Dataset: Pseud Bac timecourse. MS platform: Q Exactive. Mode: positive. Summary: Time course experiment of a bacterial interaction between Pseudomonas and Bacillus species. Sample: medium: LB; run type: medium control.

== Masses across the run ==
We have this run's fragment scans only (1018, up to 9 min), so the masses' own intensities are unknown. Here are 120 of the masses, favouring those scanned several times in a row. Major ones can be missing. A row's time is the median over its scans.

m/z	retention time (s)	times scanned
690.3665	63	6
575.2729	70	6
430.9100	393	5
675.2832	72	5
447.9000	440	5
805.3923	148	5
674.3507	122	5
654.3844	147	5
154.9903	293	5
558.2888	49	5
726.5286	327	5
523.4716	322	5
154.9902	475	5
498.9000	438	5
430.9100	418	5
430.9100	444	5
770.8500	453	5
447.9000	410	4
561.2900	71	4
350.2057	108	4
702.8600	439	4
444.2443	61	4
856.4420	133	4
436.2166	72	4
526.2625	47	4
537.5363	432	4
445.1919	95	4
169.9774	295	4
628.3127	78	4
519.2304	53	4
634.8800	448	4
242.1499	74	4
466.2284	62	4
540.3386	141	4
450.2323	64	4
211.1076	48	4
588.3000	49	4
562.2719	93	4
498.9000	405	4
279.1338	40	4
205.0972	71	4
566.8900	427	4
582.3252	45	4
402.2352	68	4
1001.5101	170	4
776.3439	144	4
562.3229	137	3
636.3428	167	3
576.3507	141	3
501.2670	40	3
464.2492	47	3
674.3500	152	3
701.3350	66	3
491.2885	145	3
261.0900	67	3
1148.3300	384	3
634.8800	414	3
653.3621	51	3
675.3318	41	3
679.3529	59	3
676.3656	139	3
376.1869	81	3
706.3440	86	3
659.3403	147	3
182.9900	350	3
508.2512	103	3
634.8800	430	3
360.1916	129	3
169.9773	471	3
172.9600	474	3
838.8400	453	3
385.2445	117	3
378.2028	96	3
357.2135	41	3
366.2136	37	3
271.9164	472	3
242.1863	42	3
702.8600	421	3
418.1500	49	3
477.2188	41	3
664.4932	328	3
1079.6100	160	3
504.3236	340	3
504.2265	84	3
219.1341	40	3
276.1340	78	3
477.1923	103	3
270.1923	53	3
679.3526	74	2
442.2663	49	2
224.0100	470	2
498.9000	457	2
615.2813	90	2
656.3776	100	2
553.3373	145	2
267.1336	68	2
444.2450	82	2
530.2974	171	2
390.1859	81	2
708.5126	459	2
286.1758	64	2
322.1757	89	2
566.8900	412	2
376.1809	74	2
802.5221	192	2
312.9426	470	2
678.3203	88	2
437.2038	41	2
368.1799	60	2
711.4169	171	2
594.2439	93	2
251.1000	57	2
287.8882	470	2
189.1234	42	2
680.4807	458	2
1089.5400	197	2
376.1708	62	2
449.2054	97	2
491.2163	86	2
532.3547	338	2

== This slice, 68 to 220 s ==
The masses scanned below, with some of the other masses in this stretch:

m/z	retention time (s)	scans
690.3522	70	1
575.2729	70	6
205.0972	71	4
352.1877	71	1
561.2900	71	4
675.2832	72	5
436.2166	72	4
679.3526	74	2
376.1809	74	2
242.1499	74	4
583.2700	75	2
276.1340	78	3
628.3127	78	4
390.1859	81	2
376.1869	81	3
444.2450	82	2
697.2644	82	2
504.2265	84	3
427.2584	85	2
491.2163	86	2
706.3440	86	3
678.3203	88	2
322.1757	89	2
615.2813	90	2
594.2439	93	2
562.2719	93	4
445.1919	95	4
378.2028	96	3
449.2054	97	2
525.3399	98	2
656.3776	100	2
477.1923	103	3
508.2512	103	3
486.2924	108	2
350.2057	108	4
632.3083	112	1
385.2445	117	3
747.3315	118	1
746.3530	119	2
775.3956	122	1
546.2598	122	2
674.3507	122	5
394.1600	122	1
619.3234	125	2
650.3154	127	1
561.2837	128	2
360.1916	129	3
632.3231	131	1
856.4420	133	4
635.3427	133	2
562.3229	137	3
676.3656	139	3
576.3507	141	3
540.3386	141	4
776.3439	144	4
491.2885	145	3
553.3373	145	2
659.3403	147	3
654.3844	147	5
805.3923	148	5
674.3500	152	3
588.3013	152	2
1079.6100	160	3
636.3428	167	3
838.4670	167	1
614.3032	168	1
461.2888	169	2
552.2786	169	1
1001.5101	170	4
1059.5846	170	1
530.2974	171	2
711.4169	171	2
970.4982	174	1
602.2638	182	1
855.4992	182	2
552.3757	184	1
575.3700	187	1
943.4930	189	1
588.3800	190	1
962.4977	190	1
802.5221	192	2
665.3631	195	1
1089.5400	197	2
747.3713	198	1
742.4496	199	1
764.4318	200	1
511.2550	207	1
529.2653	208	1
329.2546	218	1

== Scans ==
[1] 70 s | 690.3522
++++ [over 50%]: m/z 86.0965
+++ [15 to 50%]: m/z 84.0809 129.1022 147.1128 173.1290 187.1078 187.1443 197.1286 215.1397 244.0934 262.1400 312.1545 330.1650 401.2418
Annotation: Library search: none. Formula: undetermined. By mass alone: 147.1128 C6H15N2O2+, 129.1022 C6H13N2O+, 86.0965 C5H12N+, 84.0809 C5H10N+.

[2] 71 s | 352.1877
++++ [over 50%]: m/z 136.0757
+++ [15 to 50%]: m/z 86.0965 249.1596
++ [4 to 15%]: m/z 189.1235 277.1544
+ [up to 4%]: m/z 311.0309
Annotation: [M+H]+ of C17H25N3O5; a weak lead is Tyr-Leu-Gly, CC(C)CC(NC(=O)C(N)Cc1ccc(O)cc1)C(=O)NCC(=O)O or something close to it.
Peak formulas, by exact mass:
- 86.0965 C5H12N+
- 136.0757 C8H10NO+
- 189.1235 C8H17N2O3+
- 249.1596 C14H21N2O2+
- 277.1544 C15H21N2O3+ (C2H5NO2 lost)
Possible structures for C17H25N3O5 [M+H]+ (probability):
- Tyr-Leu-Gly, CC(C)CC(NC(=O)C(N)Cc1ccc(O)cc1)C(=O)NCC(=O)O (0.40)
- Tyr-Ile-Gly, CCC(C)C(NC(=O)C(N)Cc1ccc(O)cc1)C(=O)NCC(=O)O (0.11)
- other (0.49)

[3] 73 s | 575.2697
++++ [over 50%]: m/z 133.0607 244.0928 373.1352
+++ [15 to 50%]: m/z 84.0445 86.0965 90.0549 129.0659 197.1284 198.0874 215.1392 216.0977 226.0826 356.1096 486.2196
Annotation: Tentative composition C23H39N6O11+. This scan alone may not settle the call.
Peak formulas, by exact mass:
- 84.0445 C4H6NO+
- 86.0965 C5H12N+
- 90.0549 C3H8NO2+
- 129.0659 C5H9N2O2+
- 133.0607 C4H9N2O3+
- 197.1284 C10H17N2O2+
- 198.0874 C8H12N3O3+
- 215.1392 C10H19N2O3+
- 216.0977 C8H14N3O4+
- 226.0826 C9H12N3O4+
- 244.0928 C9H14N3O5+
- 356.1096 C14H18N3O8+
- 373.1352 C14H21N4O8+
- 486.2196 C20H32N5O9+ (C3H7NO2 lost)

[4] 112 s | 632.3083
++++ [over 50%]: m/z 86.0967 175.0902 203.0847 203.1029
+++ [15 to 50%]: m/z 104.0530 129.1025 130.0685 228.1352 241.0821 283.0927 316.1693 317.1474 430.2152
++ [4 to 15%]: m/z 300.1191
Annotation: C26H46N7O9S+; most likely C26H45N7O9S as [M+H]+. No structure assigned. This scan alone may not settle the call.
Peak formulas, by exact mass:
- 86.0967 C5H12N+
- 104.0530 C4H10NS+
- 129.1025 C6H13N2O+
- 130.0685 C6H12NS+
- 175.0902 C7H15N2OS+
- 203.1029 C8H15N2O4+
- 228.1352 C10H18N3O3+
- 241.0821 C10H13N2O5+
- 430.2152 C23H32N3O3S+

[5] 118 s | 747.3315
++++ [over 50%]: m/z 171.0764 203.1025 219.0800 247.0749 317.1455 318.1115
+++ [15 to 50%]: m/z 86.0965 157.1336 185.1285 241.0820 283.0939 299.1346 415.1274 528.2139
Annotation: Tentative composition C30H51N8O12S+. This scan alone may not settle the call.
Peak formulas, by exact mass:
- 86.0965 C5H12N+
- 157.1336 C8H17N2O+
- 171.0764 C7H11N2O3+
- 185.1285 C9H17N2O2+
- 203.1025 C8H15N2O4+

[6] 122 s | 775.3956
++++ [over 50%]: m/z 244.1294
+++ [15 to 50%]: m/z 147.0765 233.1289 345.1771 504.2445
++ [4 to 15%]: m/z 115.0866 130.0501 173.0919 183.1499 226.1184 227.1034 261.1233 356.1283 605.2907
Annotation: Tentative composition C36H55N8O11+.
Peak formulas, by exact mass:
- 115.0866 C5H11N2O+
- 130.0501 C5H8NO3+
- 147.0765 C5H11N2O3+
- 173.0919 C7H13N2O3+
- 183.1499 C10H19N2O+
- 226.1184 C10H16N3O3+
- 233.1289 C13H17N2O2+
- 244.1294 C10H18N3O4+
- 261.1233 C14H17N2O3+
- 356.1283 C23H18NO3+

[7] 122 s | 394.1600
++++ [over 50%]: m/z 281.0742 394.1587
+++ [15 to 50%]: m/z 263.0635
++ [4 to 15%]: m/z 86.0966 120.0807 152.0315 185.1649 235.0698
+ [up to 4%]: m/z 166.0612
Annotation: C16H25N3NaO7+; most likely C16H25N3O7 as [M+Na]+. No structure assigned.
Peak formulas, by exact mass:
- 86.0966 C5H12N+
- 120.0807 C8H10N+
- 152.0315 C5H7NNaO3+
- 185.1649 C10H21N2O+
- 235.0698 C9H12N2NaO4+
- 263.0635 C10H12N2NaO5+
- 281.0742 C10H14N2NaO6+
- 394.1587 precursor

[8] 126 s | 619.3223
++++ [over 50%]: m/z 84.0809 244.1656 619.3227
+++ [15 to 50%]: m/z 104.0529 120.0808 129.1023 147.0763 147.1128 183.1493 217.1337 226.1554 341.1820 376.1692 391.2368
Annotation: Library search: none. Formula: undetermined. By mass alone: 147.1128 C6H15N2O2+, 147.0763 C5H11N2O3+, 129.1023 C6H13N2O+, 120.0808 C8H10N+, 84.0809 C5H10N+.

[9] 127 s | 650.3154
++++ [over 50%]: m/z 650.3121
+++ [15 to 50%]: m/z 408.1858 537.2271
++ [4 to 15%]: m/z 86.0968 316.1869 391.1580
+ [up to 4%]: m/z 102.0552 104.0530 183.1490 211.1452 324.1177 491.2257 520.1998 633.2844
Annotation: Tentative composition C27H45N7NaO10+. Another ion of the same compound would help confirm this.
Peak formulas, by exact mass:
- 86.0968 C5H12N+
- 102.0552 C4H8NO2+
- 183.1490 C10H19N2O+
- 520.1998 C21H31N5NaO9+
- 537.2271 C21H34N6NaO9+
- 633.2844 C27H42N6NaO10+ (NH3 lost)
- 650.3121 precursor

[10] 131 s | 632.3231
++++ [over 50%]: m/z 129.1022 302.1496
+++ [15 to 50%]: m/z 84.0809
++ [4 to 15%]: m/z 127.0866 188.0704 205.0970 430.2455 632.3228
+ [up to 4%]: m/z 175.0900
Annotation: [M+H]+ of C30H45N7O6S; probably CSCCC(NC(=O)C(C)N)C(=O)NC(CCCCN)C(=O)N1CCCC1C(=O)NC(Cc1c[nH]c2ccccc12)C(=O)O or a near isomer. Likely class: Polypeptides.
Peak formulas, by exact mass:
- 84.0809 C5H10N+
- 127.0866 C6H11N2O+
- 129.1022 C6H13N2O+
- 205.0970 C11H13N2O2+
- 632.3228 precursor

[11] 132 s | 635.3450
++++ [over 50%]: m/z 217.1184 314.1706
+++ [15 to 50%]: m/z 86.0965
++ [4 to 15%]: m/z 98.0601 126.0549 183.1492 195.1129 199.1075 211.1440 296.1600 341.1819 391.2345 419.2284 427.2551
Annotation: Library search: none. Formula: undetermined. By mass alone: 126.0549 C6H8NO2+, 98.0601 C5H8NO+, 86.0965 C5H12N+.

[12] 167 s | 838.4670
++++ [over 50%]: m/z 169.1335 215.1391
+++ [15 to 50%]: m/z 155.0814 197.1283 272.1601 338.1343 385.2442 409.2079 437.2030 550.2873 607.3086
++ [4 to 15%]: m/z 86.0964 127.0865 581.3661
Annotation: C38H64N9O12+; most likely C38H60N8O12 as [M+NH4]+. No structure assigned. Likely class: Polypeptides.
Peak formulas, by exact mass:
- 86.0964 C5H12N+
- 127.0865 C6H11N2O+
- 155.0814 C7H11N2O2+
- 169.1335 C9H17N2O+
- 197.1283 C10H17N2O2+
- 215.1391 C10H19N2O3+
- 272.1601 C12H22N3O4+
- 338.1343 C15H20N3O6+
Possible structures for C38H60N8O12 [M+NH4]+ (probability):
- CC(C)CC(NC(=O)C(NC(=O)C1CCCN1C(=O)C(CCC(=O)O)NC(=O)C1CCC(=O)N1)C(C)C)C(=O)NCC(=O)N1CCCC1C(=O)NC(C(=O)O)C(C)C (in silico) (0.08)
- CCC(C)C(NC(=O)C(NC(=O)C1CCCN1C(=O)C(CCC(=O)O)NC(=O)C1CCC(=O)N1)C(C)C)C(=O)NCC(=O)N1CCCC1C(=O)NC(C(=O)O)C(C)C (in silico) (0.05)
- other (0.87)

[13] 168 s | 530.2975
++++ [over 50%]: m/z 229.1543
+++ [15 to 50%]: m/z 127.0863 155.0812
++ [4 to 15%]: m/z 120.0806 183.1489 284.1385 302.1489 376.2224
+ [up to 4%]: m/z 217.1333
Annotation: C27H40N5O6+; most likely C27H39N5O6 as [M+H]+. No structure assigned. Likely class: Polypeptides.
Peak formulas, by exact mass:
- 120.0806 C8H10N+
- 127.0863 C6H11N2O+
- 155.0812 C7H11N2O2+
- 183.1489 C10H19N2O+
- 229.1543 C11H21N2O3+
- 284.1385 C16H18N3O2+
- 302.1489 C16H20N3O3+
- 376.2224 C20H30N3O4+
Possible structures for C27H39N5O6 [M+H]+ (probability):
- CCC(C)C(NC(=O)C1CCCN1C(=O)C(Cc1ccccc1)NC(=O)C1CCCN1C(=O)CN)C(=O)O (0.49)
- CC(C)CC(NC(=O)C1CCCN1C(=O)C(Cc1ccccc1)NC(=O)C1CCCN1C(=O)CN)C(=O)O (0.21)
- other (0.30)

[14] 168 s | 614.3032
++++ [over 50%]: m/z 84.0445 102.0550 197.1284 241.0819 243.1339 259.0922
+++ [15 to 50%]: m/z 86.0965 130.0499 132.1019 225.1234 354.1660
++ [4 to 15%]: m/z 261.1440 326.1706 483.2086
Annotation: C27H44N5O11+; most likely C27H43N5O11 as [M+H]+. No structure assigned. Likely class: Polypeptides.
Peak formulas, by exact mass:
- 84.0445 C4H6NO+
- 86.0965 C5H12N+
- 102.0550 C4H8NO2+
- 130.0499 C5H8NO3+
- 132.1019 C6H14NO2+
- 197.1284 C10H17N2O2+
- 225.1234 C11H17N2O3+
- 241.0819 C10H13N2O5+
- 243.1339 C11H19N2O4+
- 259.0922 C10H15N2O6+
- 261.1440 C11H21N2O5+
- 326.1706 C15H24N3O5+
- 354.1660 C16H24N3O6+
- 483.2086 C21H31N4O9+
Possible structures for C27H43N5O11 [M+H]+ (probability):
- CC(C)CC(NC(=O)C(CCC(=O)O)NC(=O)C(CCC(=O)O)NC(=O)C(CC(C)C)NC(=O)C1CCC(=O)N1)C(=O)O (in silico) (0.11)
- CCC(C)C(NC(=O)C(CCC(=O)O)NC(=O)C(CCC(=O)O)NC(=O)C(NC(=O)C1CCC(=O)N1)C(C)CC)C(=O)O (in silico) (0.05)
- other (0.84)

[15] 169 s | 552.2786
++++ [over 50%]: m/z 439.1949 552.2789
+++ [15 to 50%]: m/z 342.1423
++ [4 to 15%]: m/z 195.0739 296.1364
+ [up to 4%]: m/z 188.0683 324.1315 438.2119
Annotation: Appears at about the same time as scan 13, and the two masses fit one molecule, C27H39N5O6, as [M+H]+ there and [M+Na]+ here. [M+Na]+ of C27H39N5O6; a weak lead is CC(C)CC(NC(=O)C1CCCN1C(=O)C(Cc1ccccc1)NC(=O)C1CCCN1C(=O)CN)C(=O)O or something close to it. Likely class: Polypeptides.
Peak formulas, by exact mass:
- 195.0739 C7H12N2NaO3+
- 439.1949 C21H28N4NaO5+
- 552.2789 precursor

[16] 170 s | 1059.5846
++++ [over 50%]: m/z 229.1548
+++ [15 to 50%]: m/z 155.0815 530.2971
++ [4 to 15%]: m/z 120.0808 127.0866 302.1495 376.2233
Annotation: Appears at about the same time as scan 15, and the two masses fit one molecule, C27H39N5O6, as [M+Na]+ there and [2M+H]+ here. That would make the ion C54H79N10O12+.
Peak formulas, by exact mass:
- 120.0808 C8H10N+
- 127.0866 C6H11N2O+
- 155.0815 C7H11N2O2+
- 229.1548 C11H21N2O3+
- 302.1495 C16H20N3O3+

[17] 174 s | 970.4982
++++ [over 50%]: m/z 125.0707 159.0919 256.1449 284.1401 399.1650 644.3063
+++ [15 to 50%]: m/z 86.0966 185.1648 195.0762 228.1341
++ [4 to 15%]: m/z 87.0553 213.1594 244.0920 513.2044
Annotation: C45H68N11O13+; most likely C45H67N11O13 as [M+H]+. No structure assigned. Likely class: Polypeptides.
Peak formulas, by exact mass:
- 86.0966 C5H12N+
- 87.0553 C3H7N2O+
- 125.0707 C6H9N2O+
- 159.0919 C10H11N2+
- 185.1648 C10H21N2O+
- 195.0762 C9H11N2O3+
- 213.1594 C11H21N2O2+
- 228.1341 C10H18N3O3+
- 244.0920 C9H14N3O5+
- 256.1449 C15H18N3O+
- 284.1401 C16H18N3O2+

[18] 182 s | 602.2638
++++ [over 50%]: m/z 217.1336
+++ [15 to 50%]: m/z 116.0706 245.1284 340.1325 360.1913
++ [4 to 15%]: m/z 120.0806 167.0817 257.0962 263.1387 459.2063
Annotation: C29H40N5O7S+; most likely C29H39N5O7S as [M+H]+. No structure assigned.
Peak formulas, by exact mass:
- 116.0706 C5H10NO2+
- 120.0806 C8H10N+
- 167.0817 C8H11N2O2+
- 217.1336 C13H17N2O+
- 245.1284 C14H17N2O2+
- 263.1387 C14H19N2O3+
- 340.1325 C15H22N3O4S+
- 459.2063 C23H31N4O4S+
Possible structures for C29H39N5O7S [M+H]+ (probability):
- CSCCC(NC(=O)C1CCC(=O)N1)C(=O)N1CCCC1C(=O)NC(Cc1ccccc1)C(=O)N1CCCC1C(=O)O (in silico) (0.22)
- other (0.78)

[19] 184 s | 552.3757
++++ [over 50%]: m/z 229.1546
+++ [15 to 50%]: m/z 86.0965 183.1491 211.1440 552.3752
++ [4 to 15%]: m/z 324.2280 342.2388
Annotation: C28H50N5O6+; most likely C28H49N5O6 as [M+H]+. No structure assigned. Likely class: Carboxylic acids and derivatives.
Peak formulas, by exact mass:
- 86.0965 C5H12N+
- 183.1491 C10H19N2O+
- 211.1440 C11H19N2O2+
- 229.1546 C11H21N2O3+
- 324.2280 C17H30N3O3+
- 342.2388 C17H32N3O4+
- 552.3752 precursor
Possible structures for C28H49N5O6 [M+H]+ (probability):
- CC(C)CC(N)C(=O)N1CCCC1C(=O)NC(CC(C)C)C(=O)N1CCCC1C(=O)NC(CC(C)C)C(=O)O (0.33)
- CCC(C)C(N)C(=O)N1CCCC1C(=O)NC(C(=O)N1CCCC1C(=O)NC(C(=O)O)C(C)CC)C(C)CC (in silico) (0.10)
- other (0.57)

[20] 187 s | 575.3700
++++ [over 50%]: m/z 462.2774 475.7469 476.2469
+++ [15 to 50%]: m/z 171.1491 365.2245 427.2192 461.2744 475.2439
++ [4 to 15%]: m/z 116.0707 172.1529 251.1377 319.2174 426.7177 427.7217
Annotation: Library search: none. Formula: undetermined. By mass alone: 116.0707 C5H10NO2+.

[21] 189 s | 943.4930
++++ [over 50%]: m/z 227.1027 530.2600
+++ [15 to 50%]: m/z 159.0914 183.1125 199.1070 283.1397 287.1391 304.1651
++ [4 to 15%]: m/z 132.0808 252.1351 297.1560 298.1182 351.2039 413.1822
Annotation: C44H67N10O13+; most likely C44H66N10O13 as [M+H]+. No structure assigned. Likely class: Polypeptides.
Peak formulas, by exact mass:
- 132.0808 C9H10N+
- 159.0914 C10H11N2+
- 183.1125 C9H15N2O2+
- 199.1070 C9H15N2O3+
- 227.1027 C10H15N2O4+
- 252.1351 C12H18N3O3+
- 287.1391 C16H19N2O3+
- 298.1182 C16H16N3O3+
- 304.1651 C16H22N3O3+

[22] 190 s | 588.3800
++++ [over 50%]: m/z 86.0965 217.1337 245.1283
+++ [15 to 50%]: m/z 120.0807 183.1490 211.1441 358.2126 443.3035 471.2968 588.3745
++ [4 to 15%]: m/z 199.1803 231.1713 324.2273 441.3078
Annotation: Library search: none. Formula: undetermined. By mass alone: 120.0807 C8H10N+, 86.0965 C5H12N+.

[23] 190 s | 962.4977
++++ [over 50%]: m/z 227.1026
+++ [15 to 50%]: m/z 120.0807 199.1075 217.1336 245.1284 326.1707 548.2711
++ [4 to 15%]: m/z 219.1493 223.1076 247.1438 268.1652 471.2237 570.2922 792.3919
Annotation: C48H68N9O12+; most likely C48H67N9O12 as [M+H]+. No structure assigned. Likely class: Carboxylic acids and derivatives.
Peak formulas, by exact mass:
- 120.0807 C8H10N+
- 199.1075 C9H15N2O3+
- 217.1336 C13H17N2O+
- 219.1493 C13H19N2O+
- 223.1076 C11H15N2O3+
- 227.1026 C10H15N2O4+
- 245.1284 C14H17N2O2+
- 247.1438 C14H19N2O2+
- 268.1652 C13H22N3O3+
- 326.1707 C15H24N3O5+
Possible structures for C48H67N9O12 [M+H]+ (probability):
- CC(NC(=O)C(N)C(C)C)C(=O)N1CCCC1C(=O)NC(Cc1ccccc1)C(=O)N1CCCC1C(=O)NC(CCC(=O)O)C(=O)NC(C(=O)NC(Cc1ccccc1)C(=O)NCC(=O)O)C(C)C (in silico) (0.11)
- other (0.89)

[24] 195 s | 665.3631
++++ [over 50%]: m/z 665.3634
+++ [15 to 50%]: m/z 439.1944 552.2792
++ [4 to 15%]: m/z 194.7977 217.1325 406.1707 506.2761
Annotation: C33H50N6NaO7+; most likely C33H50N6O7 as [M+Na]+. No structure assigned. Likely class: Polypeptides.
Peak formulas, by exact mass:
- 217.1325 C11H15N5+•
- 665.3634 precursor

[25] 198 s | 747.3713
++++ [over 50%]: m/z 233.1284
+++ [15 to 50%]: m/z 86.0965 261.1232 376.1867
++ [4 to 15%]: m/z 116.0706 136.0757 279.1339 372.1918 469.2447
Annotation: C39H51N6O9+; most likely C39H50N6O9 as [M+H]+. No structure assigned. Likely class: Polypeptides.
Peak formulas, by exact mass:
- 86.0965 C5H12N+
- 116.0706 C5H10NO2+
- 136.0757 C8H10NO+
- 233.1284 C13H17N2O2+
- 261.1232 C14H17N2O3+
- 279.1339 C14H19N2O4+
- 372.1918 C20H26N3O4+
- 376.1867 C19H26N3O5+
Possible structures for C39H50N6O9 [M+H]+ (probability):
- CC(C)CC(NC(=O)C(Cc1ccccc1)NC(=O)C1CCC(=O)N1)C(=O)N1CCCC1C(=O)NC(Cc1ccc(O)cc1)C(=O)N1CCCC1C(=O)O (in silico) (0.18)
- other (0.82)

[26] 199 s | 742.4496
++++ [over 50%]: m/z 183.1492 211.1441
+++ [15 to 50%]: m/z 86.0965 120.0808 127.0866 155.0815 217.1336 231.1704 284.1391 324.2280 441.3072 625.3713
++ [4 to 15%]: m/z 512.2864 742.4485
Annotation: C38H60N7O8+; most likely C38H59N7O8 as [M+H]+. No structure assigned. Likely class: Polypeptides.
Peak formulas, by exact mass:
- 86.0965 C5H12N+
- 120.0808 C8H10N+
- 127.0866 C6H11N2O+
- 155.0815 C7H11N2O2+
- 183.1492 C10H19N2O+
- 211.1441 C11H19N2O2+
- 217.1336 C13H17N2O+
- 231.1704 C11H23N2O3+
- 284.1391 C16H18N3O2+
- 324.2280 C17H30N3O3+
- 441.3072 C22H41N4O5+
- 512.2864 C27H38N5O5+
- 742.4485 precursor
Possible structures for C38H59N7O8 [M+H]+ (probability):
- CCC(C)C(NC(=O)C(NC(=O)C1CCCN1C(=O)C(Cc1ccccc1)NC(=O)C1CCCN1C(=O)CN)C(C)CC)C(=O)NC(C(=O)O)C(C)C (0.48)
- CCC(C)C(NC(=O)C1CCCN1C(=O)C(Cc1ccccc1)NC(=O)C1CCCN1C(=O)CN)C(=O)NC(CC(C)C)C(=O)NC(C(=O)O)C(C)C (0.12)
- other (0.40)

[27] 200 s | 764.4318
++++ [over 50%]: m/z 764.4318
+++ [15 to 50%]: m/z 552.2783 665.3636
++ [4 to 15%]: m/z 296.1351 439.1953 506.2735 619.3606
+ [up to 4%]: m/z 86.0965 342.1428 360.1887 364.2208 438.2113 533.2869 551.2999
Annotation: Comes out with scan 26, and the two masses fit one molecule, C38H59N7O8, as [M+H]+ there and [M+Na]+ here. [M+Na]+ of C38H59N7O8; a weak lead is CCC(C)C(NC(=O)C(NC(=O)C1CCCN1C(=O)C(Cc1ccccc1)NC(=O)C1CCCN1C(=O)CN)C(C)CC)C(=O)NC(C(=O)O)C(C)C or something close to it. Likely class: Polypeptides.
Peak formulas, by exact mass:
- 86.0965 C5H12N+
- 764.4318 precursor
Possible structures for C38H59N7O8 [M+Na]+ (probability):
- CCC(C)C(NC(=O)C(NC(=O)C1CCCN1C(=O)C(Cc1ccccc1)NC(=O)C1CCCN1C(=O)CN)C(C)CC)C(=O)NC(C(=O)O)C(C)C (0.34)
- CCC(C)C(NC(=O)C1CCCN1C(=O)C(Cc1ccccc1)NC(=O)C1CCCN1C(=O)CN)C(=O)NC(CC(C)C)C(=O)NC(C(=O)O)C(C)C (0.16)
- other (0.50)

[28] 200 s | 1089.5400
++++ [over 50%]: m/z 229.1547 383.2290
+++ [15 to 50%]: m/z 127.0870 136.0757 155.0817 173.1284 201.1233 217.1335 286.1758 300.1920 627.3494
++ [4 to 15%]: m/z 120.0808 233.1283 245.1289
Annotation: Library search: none. Formula: undetermined. By mass alone: 173.1284 C8H17N2O2+, 155.0817 C7H11N2O2+, 136.0757 C8H10NO+, 127.0870 C6H11N2O+, 120.0808 C8H10N+.

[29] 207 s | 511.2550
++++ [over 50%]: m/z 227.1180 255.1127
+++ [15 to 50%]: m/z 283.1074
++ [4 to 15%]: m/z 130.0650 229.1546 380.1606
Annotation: C27H35N4O6+; most likely C27H34N4O6 as [M+H]+. No structure assigned.
Peak formulas, by exact mass:
- 130.0650 C9H8N+
- 227.1180 C14H15N2O+
- 229.1546 C11H21N2O3+
- 255.1127 C15H15N2O2+
- 283.1074 C16H15N2O3+
- 380.1606 C21H22N3O4+

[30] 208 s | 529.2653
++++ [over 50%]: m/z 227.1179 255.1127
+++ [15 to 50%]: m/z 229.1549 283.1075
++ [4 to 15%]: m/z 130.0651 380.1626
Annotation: C27H37N4O7+; most likely C27H36N4O7 as [M+H]+. No structure assigned. Another ion of the same compound would help confirm this.
Peak formulas, by exact mass:
- 130.0651 C9H8N+
- 227.1179 C14H15N2O+
- 229.1549 C11H21N2O3+
- 255.1127 C15H15N2O2+
- 283.1075 C16H15N2O3+

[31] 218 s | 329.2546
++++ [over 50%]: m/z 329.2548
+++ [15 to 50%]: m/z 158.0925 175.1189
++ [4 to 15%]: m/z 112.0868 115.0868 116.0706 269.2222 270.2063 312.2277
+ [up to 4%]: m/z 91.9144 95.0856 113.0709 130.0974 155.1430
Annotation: Level 2: C10:0 N-Acyl Arginine | C16H32N4O3 | [M+H]+ | CCCCCCCCCC(=O)NC(CCCN=C(N)N)C(=O)O A positional isomer or stereoisomer could give the same spectrum.
Peak formulas, by exact mass:
- 95.0856 C7H11+
- 112.0868 C5H10N3+
- 113.0709 C5H9N2O+
- 115.0868 C5H11N2O+
- 116.0706 C5H10NO2+
- 130.0974 C5H12N3O+
- 155.1430 C10H19O+ from *C(=O)CCCCCCCCC
- 158.0925 C6H12N3O2+ from *C(CCCN=C(N)N)C(=O)O
- 175.1189 C6H15N4O2+ from *NC(CCCN=C(N)N)C(=O)O
- 269.2222 C15H29N2O2+ (CH4N2O lost)
- 270.2063 C15H28NO3+ from *CCCC(NC(=O)CCCCCCCCC)C(=O)O
- 312.2277 C16H30N3O3+ (NH3 lost)
- 329.2548 precursor

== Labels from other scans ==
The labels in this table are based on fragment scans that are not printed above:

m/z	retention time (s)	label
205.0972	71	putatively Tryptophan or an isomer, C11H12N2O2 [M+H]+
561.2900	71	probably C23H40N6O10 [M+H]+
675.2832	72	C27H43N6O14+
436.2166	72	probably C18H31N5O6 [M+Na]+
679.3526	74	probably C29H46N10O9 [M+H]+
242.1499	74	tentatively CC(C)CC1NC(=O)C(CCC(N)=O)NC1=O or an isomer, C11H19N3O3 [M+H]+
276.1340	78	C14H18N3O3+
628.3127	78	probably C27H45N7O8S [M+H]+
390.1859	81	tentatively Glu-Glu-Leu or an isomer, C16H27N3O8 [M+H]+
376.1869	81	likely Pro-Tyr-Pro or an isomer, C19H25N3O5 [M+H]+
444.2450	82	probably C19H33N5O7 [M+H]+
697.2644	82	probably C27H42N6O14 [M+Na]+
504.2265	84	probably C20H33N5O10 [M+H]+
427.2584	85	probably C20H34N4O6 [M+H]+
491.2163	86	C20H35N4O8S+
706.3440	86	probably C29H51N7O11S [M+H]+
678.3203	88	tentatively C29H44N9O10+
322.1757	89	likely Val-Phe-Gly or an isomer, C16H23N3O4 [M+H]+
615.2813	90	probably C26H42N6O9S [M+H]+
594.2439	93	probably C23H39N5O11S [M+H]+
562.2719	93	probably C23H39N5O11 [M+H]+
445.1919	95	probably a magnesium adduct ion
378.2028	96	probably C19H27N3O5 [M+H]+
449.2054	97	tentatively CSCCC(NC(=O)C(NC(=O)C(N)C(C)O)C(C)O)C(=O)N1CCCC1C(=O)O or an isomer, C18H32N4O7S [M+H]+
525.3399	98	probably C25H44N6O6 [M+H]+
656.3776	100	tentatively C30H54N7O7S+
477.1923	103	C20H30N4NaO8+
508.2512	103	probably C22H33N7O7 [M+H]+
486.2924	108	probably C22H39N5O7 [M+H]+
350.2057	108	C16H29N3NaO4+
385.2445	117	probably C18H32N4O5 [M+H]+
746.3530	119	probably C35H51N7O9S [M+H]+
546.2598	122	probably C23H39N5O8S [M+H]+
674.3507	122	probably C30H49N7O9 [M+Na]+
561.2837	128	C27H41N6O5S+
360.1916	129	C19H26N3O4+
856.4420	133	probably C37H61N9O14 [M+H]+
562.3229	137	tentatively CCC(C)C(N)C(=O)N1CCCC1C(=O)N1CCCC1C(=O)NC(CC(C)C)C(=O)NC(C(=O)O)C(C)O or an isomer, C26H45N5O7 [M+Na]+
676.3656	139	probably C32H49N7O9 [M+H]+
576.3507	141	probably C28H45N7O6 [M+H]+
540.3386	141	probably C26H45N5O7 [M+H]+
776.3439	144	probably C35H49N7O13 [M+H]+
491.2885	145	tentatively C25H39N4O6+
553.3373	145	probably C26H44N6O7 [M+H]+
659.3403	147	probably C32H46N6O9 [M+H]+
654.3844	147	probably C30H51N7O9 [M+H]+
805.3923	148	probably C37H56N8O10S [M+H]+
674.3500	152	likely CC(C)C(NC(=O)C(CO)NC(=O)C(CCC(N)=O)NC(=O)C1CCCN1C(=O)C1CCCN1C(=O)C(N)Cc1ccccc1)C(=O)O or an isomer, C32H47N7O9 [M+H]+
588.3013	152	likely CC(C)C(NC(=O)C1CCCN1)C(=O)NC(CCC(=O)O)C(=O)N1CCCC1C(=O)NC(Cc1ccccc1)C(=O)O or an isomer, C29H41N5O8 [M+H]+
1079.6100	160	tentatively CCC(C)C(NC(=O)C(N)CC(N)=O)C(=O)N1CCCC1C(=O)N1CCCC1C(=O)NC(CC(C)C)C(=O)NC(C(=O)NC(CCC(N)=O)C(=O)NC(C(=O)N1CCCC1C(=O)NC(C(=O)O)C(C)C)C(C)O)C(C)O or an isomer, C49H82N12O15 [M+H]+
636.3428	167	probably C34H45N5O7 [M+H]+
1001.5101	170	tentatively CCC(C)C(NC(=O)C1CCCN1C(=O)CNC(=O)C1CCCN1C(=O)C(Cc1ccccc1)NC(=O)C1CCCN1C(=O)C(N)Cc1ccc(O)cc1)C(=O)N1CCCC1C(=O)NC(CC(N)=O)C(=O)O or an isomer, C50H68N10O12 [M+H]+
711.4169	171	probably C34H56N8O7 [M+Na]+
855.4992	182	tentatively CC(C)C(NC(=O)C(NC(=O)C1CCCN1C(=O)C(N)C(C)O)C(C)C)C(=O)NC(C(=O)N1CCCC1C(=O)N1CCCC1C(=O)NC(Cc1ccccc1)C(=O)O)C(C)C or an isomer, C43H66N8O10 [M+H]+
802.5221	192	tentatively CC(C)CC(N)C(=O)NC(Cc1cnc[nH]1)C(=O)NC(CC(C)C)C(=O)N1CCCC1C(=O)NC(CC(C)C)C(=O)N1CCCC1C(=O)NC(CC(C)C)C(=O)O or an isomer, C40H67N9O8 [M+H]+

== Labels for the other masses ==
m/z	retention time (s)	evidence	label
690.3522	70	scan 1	no label
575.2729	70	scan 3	tentatively C23H39N6O11+
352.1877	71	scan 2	tentatively Tyr-Leu-Gly or an isomer, C17H25N3O5 [M+H]+
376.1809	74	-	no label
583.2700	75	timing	probably [M+Na]+ of the molecule that gives 561.2900 (C23H40N6O10)
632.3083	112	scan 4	probably C26H45N7O9S [M+H]+
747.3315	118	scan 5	tentatively C30H51N8O12S+
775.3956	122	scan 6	tentatively C36H55N8O11+
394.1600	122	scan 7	probably C16H25N3O7 [M+Na]+
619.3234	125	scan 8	no label
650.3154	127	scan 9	tentatively C27H45N7NaO10+
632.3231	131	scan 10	likely CSCCC(NC(=O)C(C)N)C(=O)NC(CCCCN)C(=O)N1CCCC1C(=O)NC(Cc1c[nH]c2ccccc12)C(=O)O or an isomer, C30H45N7O6S [M+H]+
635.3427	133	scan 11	no label
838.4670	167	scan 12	probably C38H60N8O12 [M+NH4]+
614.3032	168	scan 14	probably C27H43N5O11 [M+H]+
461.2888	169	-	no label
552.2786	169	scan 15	tentatively CC(C)CC(NC(=O)C1CCCN1C(=O)C(Cc1ccccc1)NC(=O)C1CCCN1C(=O)CN)C(=O)O or an isomer, C27H39N5O6 [M+Na]+
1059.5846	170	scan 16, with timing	probably [2M+H]+ of the molecule that gives 552.2786 (C27H39N5O6)
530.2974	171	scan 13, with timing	probably [M+H]+ of the molecule that gives 552.2786 (C27H39N5O6)
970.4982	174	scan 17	probably C45H67N11O13 [M+H]+
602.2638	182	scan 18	probably C29H39N5O7S [M+H]+
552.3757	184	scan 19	probably C28H49N5O6 [M+H]+
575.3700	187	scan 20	no label
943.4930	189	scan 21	probably C44H66N10O13 [M+H]+
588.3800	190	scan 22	no label
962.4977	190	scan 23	probably C48H67N9O12 [M+H]+
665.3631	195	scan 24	probably C33H50N6O7 [M+Na]+
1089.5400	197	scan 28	no label
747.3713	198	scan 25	probably C39H50N6O9 [M+H]+
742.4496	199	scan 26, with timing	probably [M+H]+ of the molecule that gives 764.4318 (C38H59N7O8)
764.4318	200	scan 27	tentatively CCC(C)C(NC(=O)C(NC(=O)C1CCCN1C(=O)C(Cc1ccccc1)NC(=O)C1CCCN1C(=O)CN)C(C)CC)C(=O)NC(C(=O)O)C(C)C or an isomer, C38H59N7O8 [M+Na]+
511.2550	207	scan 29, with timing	probably [M+H-H2O]+ of the molecule that gives 529.2653 (C27H36N4O7)
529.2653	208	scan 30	probably C27H36N4O7 [M+H]+
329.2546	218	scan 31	putatively C10:0 N-Acyl Arginine, C16H32N4O3 [M+H]+

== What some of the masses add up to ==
- At 71 s, 2 masses probably come from one molecule, C23H40N6O10: 561.2900 [M+H]+ and 583.2700 [M+Na]+.
- At 169 s, 3 masses probably come from one molecule, tentatively CC(C)CC(NC(=O)C1CCCN1C(=O)C(Cc1ccccc1)NC(=O)C1CCCN1C(=O)CN)C(=O)O or an isomer (C27H39N5O6): 552.2786 [M+Na]+, 530.2974 [M+H]+ and 1059.5846 [2M+H]+.
- At 200 s, 2 masses probably come from one molecule, tentatively CCC(C)C(NC(=O)C(NC(=O)C1CCCN1C(=O)C(Cc1ccccc1)NC(=O)C1CCCN1C(=O)CN)C(C)CC)C(=O)NC(C(=O)O)C(C)C or an isomer (C38H59N7O8): 764.4318 [M+Na]+ and 742.4496 [M+H]+.
- At 208 s, 2 masses probably come from one molecule, C27H36N4O7: 529.2653 [M+H]+ and 511.2550 [M+H-H2O]+.